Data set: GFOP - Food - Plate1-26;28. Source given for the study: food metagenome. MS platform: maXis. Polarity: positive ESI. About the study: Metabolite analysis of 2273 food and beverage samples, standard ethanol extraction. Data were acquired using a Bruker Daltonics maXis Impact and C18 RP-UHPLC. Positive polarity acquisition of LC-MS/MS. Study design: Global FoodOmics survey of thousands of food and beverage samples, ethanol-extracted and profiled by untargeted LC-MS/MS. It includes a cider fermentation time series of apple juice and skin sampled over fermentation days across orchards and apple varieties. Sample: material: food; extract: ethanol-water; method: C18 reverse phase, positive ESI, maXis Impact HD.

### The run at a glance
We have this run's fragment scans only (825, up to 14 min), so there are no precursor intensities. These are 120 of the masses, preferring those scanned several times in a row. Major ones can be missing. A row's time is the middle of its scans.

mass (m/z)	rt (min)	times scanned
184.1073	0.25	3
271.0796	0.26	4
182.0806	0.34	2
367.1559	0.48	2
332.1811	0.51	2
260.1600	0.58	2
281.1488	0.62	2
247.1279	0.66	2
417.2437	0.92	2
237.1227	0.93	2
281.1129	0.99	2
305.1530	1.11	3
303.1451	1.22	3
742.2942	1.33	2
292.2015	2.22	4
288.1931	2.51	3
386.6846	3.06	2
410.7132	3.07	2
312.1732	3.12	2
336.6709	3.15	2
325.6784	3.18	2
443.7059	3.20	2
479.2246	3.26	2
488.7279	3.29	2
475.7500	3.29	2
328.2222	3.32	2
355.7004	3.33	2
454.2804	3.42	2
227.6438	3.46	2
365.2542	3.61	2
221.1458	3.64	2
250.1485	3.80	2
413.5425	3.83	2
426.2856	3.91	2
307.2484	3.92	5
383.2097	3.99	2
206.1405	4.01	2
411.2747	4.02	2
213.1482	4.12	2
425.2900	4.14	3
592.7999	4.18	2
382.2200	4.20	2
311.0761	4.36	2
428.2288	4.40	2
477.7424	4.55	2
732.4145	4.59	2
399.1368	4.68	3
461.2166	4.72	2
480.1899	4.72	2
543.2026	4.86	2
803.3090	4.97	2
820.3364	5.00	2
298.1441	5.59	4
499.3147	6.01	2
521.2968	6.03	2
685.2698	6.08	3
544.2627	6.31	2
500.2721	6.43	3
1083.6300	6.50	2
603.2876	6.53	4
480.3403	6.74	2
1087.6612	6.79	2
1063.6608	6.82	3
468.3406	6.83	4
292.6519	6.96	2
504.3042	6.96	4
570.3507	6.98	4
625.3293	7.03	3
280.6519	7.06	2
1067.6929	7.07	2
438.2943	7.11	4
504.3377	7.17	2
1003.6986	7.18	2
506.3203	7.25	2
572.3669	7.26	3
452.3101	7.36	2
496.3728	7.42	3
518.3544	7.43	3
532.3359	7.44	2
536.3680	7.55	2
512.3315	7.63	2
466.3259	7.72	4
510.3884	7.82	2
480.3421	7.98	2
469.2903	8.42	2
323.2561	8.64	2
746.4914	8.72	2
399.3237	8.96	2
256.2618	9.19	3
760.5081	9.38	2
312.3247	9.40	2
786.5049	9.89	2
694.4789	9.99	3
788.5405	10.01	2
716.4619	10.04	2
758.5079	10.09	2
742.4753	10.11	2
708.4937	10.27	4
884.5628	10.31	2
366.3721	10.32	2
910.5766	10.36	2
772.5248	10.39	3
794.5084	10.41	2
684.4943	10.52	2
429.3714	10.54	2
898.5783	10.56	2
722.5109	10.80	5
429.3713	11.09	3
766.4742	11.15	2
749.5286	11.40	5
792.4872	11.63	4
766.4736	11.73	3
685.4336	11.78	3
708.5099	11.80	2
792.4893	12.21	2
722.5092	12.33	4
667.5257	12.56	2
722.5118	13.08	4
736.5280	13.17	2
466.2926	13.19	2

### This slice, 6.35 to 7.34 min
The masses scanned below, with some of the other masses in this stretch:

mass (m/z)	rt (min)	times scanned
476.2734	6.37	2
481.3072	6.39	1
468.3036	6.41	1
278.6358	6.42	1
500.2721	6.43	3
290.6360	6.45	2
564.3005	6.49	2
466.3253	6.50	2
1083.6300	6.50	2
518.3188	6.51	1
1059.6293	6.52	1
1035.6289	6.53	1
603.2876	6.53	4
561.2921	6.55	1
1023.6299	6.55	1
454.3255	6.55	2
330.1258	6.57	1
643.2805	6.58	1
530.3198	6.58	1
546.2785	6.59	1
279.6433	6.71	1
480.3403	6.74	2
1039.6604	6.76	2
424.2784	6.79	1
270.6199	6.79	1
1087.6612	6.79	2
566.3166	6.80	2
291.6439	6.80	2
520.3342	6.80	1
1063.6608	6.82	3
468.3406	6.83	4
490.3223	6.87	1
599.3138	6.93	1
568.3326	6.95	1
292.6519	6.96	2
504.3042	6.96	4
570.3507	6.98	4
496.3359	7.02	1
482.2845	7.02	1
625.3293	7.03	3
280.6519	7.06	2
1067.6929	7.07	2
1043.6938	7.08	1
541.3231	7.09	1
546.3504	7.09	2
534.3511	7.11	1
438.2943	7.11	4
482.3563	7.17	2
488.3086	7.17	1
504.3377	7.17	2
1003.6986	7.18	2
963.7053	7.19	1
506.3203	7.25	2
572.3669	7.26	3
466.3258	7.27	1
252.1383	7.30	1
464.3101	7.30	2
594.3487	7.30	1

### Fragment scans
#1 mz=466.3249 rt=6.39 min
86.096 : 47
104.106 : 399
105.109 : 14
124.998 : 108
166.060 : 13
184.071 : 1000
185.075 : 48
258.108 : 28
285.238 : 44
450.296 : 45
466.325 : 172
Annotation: Ion C23H49NO6P+, likely [M+H]+ of C23H48NO6P; structure open. Confidence 0.95. Class: Glycerophospholipids.
Fragment ions: 86.096 C5H12N+; 104.106 C5H14NO+; 124.998 C2H6O4P+; 184.071 C5H15NO4P+; 285.238 C17H33O3+; 450.296 C22H45NO6P+; 466.325 C23H49NO6P+ precursor

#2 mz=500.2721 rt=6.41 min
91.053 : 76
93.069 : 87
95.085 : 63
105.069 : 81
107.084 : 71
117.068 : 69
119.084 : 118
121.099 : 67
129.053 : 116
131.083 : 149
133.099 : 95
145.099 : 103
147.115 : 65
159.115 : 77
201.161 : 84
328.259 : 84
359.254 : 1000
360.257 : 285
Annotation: LPE 20:5, C25H42NO7P, [M+H]+; lysophosphatidylethanolamine by its class-specific fragments.
Fragment ions: 91.053 C7H7+; 93.069 C7H9+; 95.085 C7H11+; 105.069 C8H9+; 107.084 C8H11+; 117.068 C9H9+; 119.084 C9H11+; 121.099 C9H13+; 129.053 C6H9O3+; 131.083 C10H11+; 133.099 C10H13+; 145.099 C11H13+; 147.115 C11H15+; 159.115 C12H15+; 201.161 C15H21+; 328.259 C22H34NO+; 359.254 C23H35O3+

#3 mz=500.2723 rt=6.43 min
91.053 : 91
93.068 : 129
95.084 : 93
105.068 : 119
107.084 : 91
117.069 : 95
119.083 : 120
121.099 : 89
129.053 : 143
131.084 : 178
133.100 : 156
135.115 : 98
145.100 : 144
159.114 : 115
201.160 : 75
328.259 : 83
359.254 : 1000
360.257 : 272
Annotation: Level 3: LPE 20:5 | C25H42NO7P | [M+H]+.
Fragment ions: 91.053 C7H7+; 93.068 C7H9+; 95.084 C7H11+; 105.068 C8H9+; 107.084 C8H11+; 117.069 C9H9+; 119.083 C9H11+; 121.099 C9H13+; 129.053 C6H9O3+; 131.084 C10H11+; 133.100 C10H13+; 135.115 C10H15+; 145.100 C11H13+; 159.114 C12H15+; 201.160 C15H21+; 328.259 C22H34NO+; 359.254 C23H35O3+

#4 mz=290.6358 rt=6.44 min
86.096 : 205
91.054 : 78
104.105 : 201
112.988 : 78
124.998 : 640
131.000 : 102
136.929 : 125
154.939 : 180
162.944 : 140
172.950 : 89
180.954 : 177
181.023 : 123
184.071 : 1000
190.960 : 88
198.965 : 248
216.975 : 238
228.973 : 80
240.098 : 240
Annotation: By mass alone: 86.096 C5H12N+.

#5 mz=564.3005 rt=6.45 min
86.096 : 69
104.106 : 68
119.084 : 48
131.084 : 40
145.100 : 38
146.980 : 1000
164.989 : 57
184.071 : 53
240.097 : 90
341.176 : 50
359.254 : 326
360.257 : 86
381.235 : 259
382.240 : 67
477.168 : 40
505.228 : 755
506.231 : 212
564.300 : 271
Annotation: Likely the lipid LPC 20:5 (C28H48NO7P, [M+Na]+). Confidence 0.83.
Fragment ions: 86.096 C5H12N+; 104.106 C5H14NO+; 119.084 C9H11+; 146.980 C2H5NaO4P+; 505.228 C25H39NaO7P+; 564.300 C28H48NNaO7P+ precursor

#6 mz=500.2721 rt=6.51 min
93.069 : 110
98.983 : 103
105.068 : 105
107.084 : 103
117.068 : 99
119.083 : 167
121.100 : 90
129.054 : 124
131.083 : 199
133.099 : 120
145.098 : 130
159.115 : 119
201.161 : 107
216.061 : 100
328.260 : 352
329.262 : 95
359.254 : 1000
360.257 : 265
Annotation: lysophosphatidylethanolamine; LPE 20:5; C25H42NO7P; [M+H]+.
Fragment ions: 93.069 C7H9+; 98.983 H4O4P+; 105.068 C8H9+; 107.084 C8H11+; 117.068 C9H9+; 119.083 C9H11+; 121.100 C9H13+; 129.054 C6H9O3+; 131.083 C10H11+; 133.099 C10H13+; 145.098 C11H13+; 159.115 C12H15+; 201.161 C15H21+; 216.061 C5H15NO6P+; 328.260 C22H34NO+; 359.254 C23H35O3+

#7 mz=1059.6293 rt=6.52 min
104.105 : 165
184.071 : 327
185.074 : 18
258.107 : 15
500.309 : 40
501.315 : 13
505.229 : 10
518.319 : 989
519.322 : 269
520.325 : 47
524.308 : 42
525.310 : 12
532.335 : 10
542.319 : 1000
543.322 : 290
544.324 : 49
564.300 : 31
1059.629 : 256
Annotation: Tentative composition C54H97N2O14P2+. This ion alone may not settle the call.

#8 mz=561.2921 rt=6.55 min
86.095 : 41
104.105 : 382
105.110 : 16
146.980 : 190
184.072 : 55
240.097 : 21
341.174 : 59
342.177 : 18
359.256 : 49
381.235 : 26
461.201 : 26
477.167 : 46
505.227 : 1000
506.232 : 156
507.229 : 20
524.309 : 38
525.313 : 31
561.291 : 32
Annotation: Mass differences fit C4H8 to 505.227. By mass alone: 104.105 C5H14NO+. Possible markers: 104.105 (choline).

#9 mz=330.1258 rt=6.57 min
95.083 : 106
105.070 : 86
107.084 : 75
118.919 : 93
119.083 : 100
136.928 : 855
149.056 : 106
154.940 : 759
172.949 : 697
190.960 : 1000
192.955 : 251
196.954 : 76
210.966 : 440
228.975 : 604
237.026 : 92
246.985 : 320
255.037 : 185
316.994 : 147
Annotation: Unknown.

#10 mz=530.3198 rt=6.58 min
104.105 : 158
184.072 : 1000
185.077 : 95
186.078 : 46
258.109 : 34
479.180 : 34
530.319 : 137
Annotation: Lipid: LPC 19:4 (C27H48NO7P, [M+H]+).
Fragment ions: 104.105 C5H14NO+; 184.072 C5H15NO4P+; 530.319 C27H49NO7P+ precursor

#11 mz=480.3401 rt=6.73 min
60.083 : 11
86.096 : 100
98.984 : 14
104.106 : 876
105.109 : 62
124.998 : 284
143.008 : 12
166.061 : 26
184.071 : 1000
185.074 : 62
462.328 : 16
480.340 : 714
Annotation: Ion formula C24H51NO6P+; adduct and structure open. Confidence 1.00. Class: Glycerophospholipids.
Fragment ions: 86.096 C5H12N+; 104.106 C5H14NO+; 124.998 C2H6O4P+; 184.071 C5H15NO4P+; 480.340 C24H51NO6P+ precursor

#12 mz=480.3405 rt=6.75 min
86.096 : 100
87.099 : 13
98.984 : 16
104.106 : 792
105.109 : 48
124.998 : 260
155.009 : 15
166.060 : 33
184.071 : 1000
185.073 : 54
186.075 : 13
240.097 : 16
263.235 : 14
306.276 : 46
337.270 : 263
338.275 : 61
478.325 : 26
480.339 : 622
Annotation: Ion C24H51NO6P+, likely [M+H]+ of C24H50NO6P; structure open. Confidence 0.98. Class: Glycerophospholipids.
Fragment ions: 86.096 C5H12N+; 104.106 C5H14NO+; 124.998 C2H6O4P+; 184.071 C5H15NO4P+; 337.270 C21H37O3+; 480.339 C24H51NO6P+ precursor

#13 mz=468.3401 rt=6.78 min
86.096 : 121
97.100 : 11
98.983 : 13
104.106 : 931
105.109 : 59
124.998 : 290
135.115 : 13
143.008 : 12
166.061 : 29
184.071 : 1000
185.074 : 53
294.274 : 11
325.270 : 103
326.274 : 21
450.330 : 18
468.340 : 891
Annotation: Likely the lipid LPC O-15:0 (C23H50NO6P, [M+H]+). Confidence 0.81.
Fragment ions: 86.096 C5H12N+; 104.106 C5H14NO+; 124.998 C2H6O4P+; 184.071 C5H15NO4P+; 325.270 C20H37O3+; 468.340 C23H51NO6P+ precursor

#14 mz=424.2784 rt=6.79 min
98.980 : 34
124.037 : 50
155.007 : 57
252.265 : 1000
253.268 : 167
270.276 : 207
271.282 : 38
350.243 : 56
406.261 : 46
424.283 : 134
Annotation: Tentatively the lipid LPE O-15:1 (C20H42NO6P, [M+H]+). Confidence 0.86.
Fragment ions: 252.265 C17H34N+; 270.276 C17H36NO+; 350.243 C17H37NO4P+; 424.283 C20H43NO6P+ precursor

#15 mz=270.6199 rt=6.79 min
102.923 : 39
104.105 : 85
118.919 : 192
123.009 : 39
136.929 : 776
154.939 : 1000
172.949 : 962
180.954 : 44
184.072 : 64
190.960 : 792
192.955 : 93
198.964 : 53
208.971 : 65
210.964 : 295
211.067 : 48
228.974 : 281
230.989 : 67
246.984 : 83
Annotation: Likely inorganic or metal-containing ion. Confidence 0.80.

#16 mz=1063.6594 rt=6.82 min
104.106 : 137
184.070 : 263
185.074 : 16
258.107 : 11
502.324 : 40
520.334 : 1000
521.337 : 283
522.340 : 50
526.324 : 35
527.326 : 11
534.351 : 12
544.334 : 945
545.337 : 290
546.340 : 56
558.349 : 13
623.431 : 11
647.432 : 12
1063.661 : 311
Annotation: Tentative composition C52H100N2NaO14P2+. The selected precursor is its M+2 isotope peak.

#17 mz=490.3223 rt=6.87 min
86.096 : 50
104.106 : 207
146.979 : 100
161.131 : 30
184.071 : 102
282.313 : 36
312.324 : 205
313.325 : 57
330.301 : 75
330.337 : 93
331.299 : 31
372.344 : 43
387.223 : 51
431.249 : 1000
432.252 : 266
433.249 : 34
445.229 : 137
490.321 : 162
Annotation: Elutes with scan 13, and together they fit one molecule, C23H50NO6P, as [M+H]+ there and [M+Na]+ here. Tentatively the lipid LPC O-15:0 (C23H50NO6P, [M+Na]+). Confidence 0.66.
Fragment ions: 86.096 C5H12N+; 104.106 C5H14NO+; 312.324 C20H42NO+; 372.344 C22H46NO3+; 387.223 C18H37NaO5P+; 431.249 C20H41NaO6P+; 490.321 C23H50NNaO6P+ precursor

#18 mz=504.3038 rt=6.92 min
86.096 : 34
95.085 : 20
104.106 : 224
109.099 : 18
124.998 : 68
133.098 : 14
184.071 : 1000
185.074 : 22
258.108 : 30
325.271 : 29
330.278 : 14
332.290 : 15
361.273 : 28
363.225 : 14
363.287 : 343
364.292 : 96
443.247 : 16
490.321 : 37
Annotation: Ion formula C25H47NO7P+; adduct and structure open. Confidence 0.99. Class: Glycerophospholipids.
Fragment ions: 104.106 C5H14NO+; 124.998 C2H6O4P+; 184.071 C5H15NO4P+; 363.287 C23H39O3+

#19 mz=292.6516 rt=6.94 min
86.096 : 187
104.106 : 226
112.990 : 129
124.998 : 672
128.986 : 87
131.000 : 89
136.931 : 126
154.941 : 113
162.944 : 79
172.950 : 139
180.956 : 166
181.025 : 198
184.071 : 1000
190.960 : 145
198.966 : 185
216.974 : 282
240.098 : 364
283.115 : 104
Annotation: By mass alone: 86.096 C5H12N+.

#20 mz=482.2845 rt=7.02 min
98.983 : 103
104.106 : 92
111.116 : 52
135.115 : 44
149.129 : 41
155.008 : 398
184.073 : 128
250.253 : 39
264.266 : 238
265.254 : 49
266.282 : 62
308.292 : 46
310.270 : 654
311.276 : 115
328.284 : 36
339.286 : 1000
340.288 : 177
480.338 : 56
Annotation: Tentatively the lipid LPS O-16:1 (C22H44NO8P, [M+H]+). Confidence 0.60.
Fragment ions: 98.983 H4O4P+; 104.106 C5H14NO+; 111.116 C8H15+; 135.115 C10H15+; 155.008 C3H8O5P+; 264.266 C18H34N+; 266.282 C18H36N+; 308.292 C20H38NO+; 310.270 C19H36NO2+; 339.286 C21H39O3+

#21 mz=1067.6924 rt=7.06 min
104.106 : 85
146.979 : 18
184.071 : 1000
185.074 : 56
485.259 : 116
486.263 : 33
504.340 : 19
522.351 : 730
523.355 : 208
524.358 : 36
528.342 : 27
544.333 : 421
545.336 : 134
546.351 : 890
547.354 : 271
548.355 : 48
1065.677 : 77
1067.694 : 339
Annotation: Tentative composition C52H104N2NaO14P2+. The selected precursor is its M+2 isotope peak.

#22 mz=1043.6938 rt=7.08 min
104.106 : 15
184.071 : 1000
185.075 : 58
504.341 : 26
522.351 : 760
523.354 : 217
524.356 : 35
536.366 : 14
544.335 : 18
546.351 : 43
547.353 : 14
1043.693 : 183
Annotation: Ion formula C52H105N2O14P2+; adduct and structure open. Confidence 0.90. Class: Glycerophospholipids.
Fragment ions: 184.071 C5H15NO4P+; 1043.693 C52H105N2O14P2+ precursor

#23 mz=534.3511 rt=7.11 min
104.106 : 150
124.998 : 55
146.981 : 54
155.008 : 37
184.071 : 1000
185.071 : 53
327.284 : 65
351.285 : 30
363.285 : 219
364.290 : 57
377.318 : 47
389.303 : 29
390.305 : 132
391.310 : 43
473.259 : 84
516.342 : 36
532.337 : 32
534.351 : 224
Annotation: Ion formula C25H54NNaO7P+; adduct and structure open. Confidence 0.93. Class: Glycerophospholipids. This scan alone may not settle the call.
Fragment ions: 104.106 C5H14NO+; 146.981 C2H5NaO4P+; 327.284 C20H39O3+; 534.351 C25H54NNaO7P+ precursor

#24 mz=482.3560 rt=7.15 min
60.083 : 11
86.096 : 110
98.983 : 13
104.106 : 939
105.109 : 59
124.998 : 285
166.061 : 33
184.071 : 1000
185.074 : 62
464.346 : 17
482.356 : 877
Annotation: C24H52NO6P, seen as [M+H]+: LPC O-16:0. Compound class: ether lysophosphatidylcholine.
Fragment ions: 86.096 C5H12N+; 98.983 H4O4P+; 104.106 C5H14NO+; 124.998 C2H6O4P+; 166.061 C5H13NO3P+; 184.071 C5H15NO4P+; 482.356 C24H53NO6P+ precursor

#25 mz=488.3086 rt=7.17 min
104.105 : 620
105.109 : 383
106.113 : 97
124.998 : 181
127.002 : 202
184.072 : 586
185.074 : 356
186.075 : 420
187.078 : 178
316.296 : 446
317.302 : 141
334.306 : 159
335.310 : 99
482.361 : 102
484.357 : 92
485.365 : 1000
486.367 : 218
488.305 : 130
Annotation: By mass alone: 127.002 C5H3O4+, 104.105 C5H14NO+. Possible markers: 104.105 (choline).

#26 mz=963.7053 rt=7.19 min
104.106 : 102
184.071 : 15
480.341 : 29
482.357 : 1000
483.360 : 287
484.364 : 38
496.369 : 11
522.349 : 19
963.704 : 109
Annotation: Comes out with scan 24, and the two masses fit one molecule, C24H52NO6P, as [M+H]+ there and [2M+H]+ here. That would make the ion C48H105N2O12P2+.
Fragment ions: 104.106 C5H14NO+; 963.704 C48H105N2O12P2+ precursor

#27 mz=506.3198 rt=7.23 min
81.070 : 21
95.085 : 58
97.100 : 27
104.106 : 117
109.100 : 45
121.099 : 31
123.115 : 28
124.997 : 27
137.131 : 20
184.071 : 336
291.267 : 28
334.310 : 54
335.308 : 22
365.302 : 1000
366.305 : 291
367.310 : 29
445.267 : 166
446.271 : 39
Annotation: Ion formula C25H49NO7P+; adduct and structure open. Confidence 0.99.
Fragment ions: 95.085 C7H11+; 104.106 C5H14NO+; 109.100 C8H13+; 184.071 C5H15NO4P+; 334.310 C22H40NO+; 365.302 C23H41O3+; 445.267 C23H42O6P+

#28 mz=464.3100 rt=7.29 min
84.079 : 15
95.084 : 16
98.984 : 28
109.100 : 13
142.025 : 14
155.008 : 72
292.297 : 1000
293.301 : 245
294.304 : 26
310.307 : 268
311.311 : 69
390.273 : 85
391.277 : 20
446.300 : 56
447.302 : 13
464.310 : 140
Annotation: Ion C23H47NO6P+, likely [M+H]+ of C23H46NO6P; structure open. Confidence 0.99. Class: Glycerophospholipids.
Ranked candidates for C23H46NO6P [M+H]+: 0.14 CCCCCC=CCC=CCCCCCCCCNCCOP(=O)(O)OCC(O)CO (in silico); 0.86 not listed
Fragment ions: 155.008 C3H8O5P+; 292.297 C20H38N+; 310.307 C20H40NO+; 390.273 C20H41NO4P+; 446.300 C23H45NO5P+; 464.310 C23H47NO6P+ precursor

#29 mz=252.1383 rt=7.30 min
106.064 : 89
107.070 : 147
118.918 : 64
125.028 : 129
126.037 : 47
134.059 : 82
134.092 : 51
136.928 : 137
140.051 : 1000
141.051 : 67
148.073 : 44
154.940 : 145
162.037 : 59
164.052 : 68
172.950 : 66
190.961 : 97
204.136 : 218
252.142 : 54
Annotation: Mass differences fit CH4S to 204.136. By mass alone: 106.064 C7H8N+.

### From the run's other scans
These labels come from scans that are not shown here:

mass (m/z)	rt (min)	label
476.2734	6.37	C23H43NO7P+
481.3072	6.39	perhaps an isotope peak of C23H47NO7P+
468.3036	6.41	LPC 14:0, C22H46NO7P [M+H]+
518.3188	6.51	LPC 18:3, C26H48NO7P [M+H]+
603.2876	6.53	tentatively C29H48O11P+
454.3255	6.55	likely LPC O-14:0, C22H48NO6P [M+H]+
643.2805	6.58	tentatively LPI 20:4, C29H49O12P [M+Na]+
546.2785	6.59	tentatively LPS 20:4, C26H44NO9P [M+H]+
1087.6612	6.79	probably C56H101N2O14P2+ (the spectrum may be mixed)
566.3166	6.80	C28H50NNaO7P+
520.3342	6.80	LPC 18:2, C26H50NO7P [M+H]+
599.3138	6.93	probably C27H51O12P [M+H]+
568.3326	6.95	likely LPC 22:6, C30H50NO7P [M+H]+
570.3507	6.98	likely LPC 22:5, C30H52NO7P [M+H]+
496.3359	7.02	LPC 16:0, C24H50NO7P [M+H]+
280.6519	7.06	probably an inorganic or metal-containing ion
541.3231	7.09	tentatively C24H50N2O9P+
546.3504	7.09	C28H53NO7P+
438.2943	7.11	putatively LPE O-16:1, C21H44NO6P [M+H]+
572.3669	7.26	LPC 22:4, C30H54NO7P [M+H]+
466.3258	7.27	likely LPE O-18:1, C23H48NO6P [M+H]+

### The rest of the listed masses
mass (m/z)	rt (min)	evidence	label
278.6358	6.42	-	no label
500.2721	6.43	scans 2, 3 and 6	LPE 20:5, C25H42NO7P [M+H]+
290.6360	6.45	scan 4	no label
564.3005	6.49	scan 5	likely LPC 20:5, C28H48NO7P [M+Na]+
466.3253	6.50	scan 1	probably C23H48NO6P [M+H]+
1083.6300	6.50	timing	probably [2M+H]+ of the molecule that gives 564.3005 (likely LPC 20:5)
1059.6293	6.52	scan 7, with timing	probably [2M+H]+ of the molecule that gives 530.3198 (LPC 19:4)
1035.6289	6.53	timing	probably [2M+H]+ of the molecule that gives 518.3188 (LPC 18:3)
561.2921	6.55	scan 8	no label
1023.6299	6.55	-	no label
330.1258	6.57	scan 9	no label
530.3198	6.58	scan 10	LPC 19:4, C27H48NO7P [M+H]+
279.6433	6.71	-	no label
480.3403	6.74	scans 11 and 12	probably C24H50NO6P [M+H]+
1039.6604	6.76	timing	probably [2M+H]+ of the molecule that gives 520.3342 (LPC 18:2)
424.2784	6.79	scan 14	tentatively LPE O-15:1, C20H42NO6P [M+H]+
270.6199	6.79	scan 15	probably an inorganic or metal-containing ion
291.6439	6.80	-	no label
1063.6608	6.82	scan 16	perhaps an isotope peak of C52H100N2NaO14P2+
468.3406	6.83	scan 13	likely LPC O-15:0, C23H50NO6P [M+H]+
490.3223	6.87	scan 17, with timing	probably [M+Na]+ of the molecule that gives 468.3406 (likely LPC O-15:0)
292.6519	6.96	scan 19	no label
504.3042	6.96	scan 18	C25H47NO7P+
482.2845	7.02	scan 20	tentatively LPS O-16:1, C22H44NO8P [M+H]+
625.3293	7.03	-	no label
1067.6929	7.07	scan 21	perhaps an isotope peak of C52H104N2NaO14P2+
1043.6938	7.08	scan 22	C52H105N2O14P2+
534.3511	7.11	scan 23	probably C25H54NNaO7P+
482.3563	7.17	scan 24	putatively LPC O-16:0, C24H52NO6P [M+H]+
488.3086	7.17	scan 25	no label
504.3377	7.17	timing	probably [M+Na]+ of the molecule that gives 482.3563 (putatively LPC O-16:0)
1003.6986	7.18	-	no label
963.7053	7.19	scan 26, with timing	probably [2M+H]+ of the molecule that gives 482.3563 (putatively LPC O-16:0)
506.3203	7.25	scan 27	C25H49NO7P+
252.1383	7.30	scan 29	no label
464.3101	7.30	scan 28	probably C23H46NO6P [M+H]+
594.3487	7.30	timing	probably [M+Na]+ of the molecule that gives 572.3669 (LPC 22:4)

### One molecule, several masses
- At 6.49 min, 2 masses probably come from one molecule, likely LPC 20:5 (C28H48NO7P): 564.3005 [M+Na]+ and 1083.6300 [2M+H]+.
- At 6.51 min, 2 masses probably come from one molecule, LPC 18:3 (C26H48NO7P): 518.3188 [M+H]+ and 1035.6289 [2M+H]+.
- At 6.58 min, 2 masses probably come from one molecule, LPC 19:4 (C27H48NO7P): 530.3198 [M+H]+ and 1059.6293 [2M+H]+.
- At 6.80 min, 2 masses probably come from one molecule, LPC 18:2 (C26H50NO7P): 520.3342 [M+H]+ and 1039.6604 [2M+H]+.
- At 6.83 min, 2 masses probably come from one molecule, likely LPC O-15:0 (C23H50NO6P): 468.3406 [M+H]+ and 490.3223 [M+Na]+.
- At 7.17 min, 3 masses probably come from one molecule, putatively LPC O-16:0 (C24H52NO6P): 482.3563 [M+H]+, 504.3377 [M+Na]+ and 963.7053 [2M+H]+.
- At 7.26 min, 2 masses probably come from one molecule, LPC 22:4 (C30H54NO7P): 572.3669 [M+H]+ and 594.3487 [M+Na]+.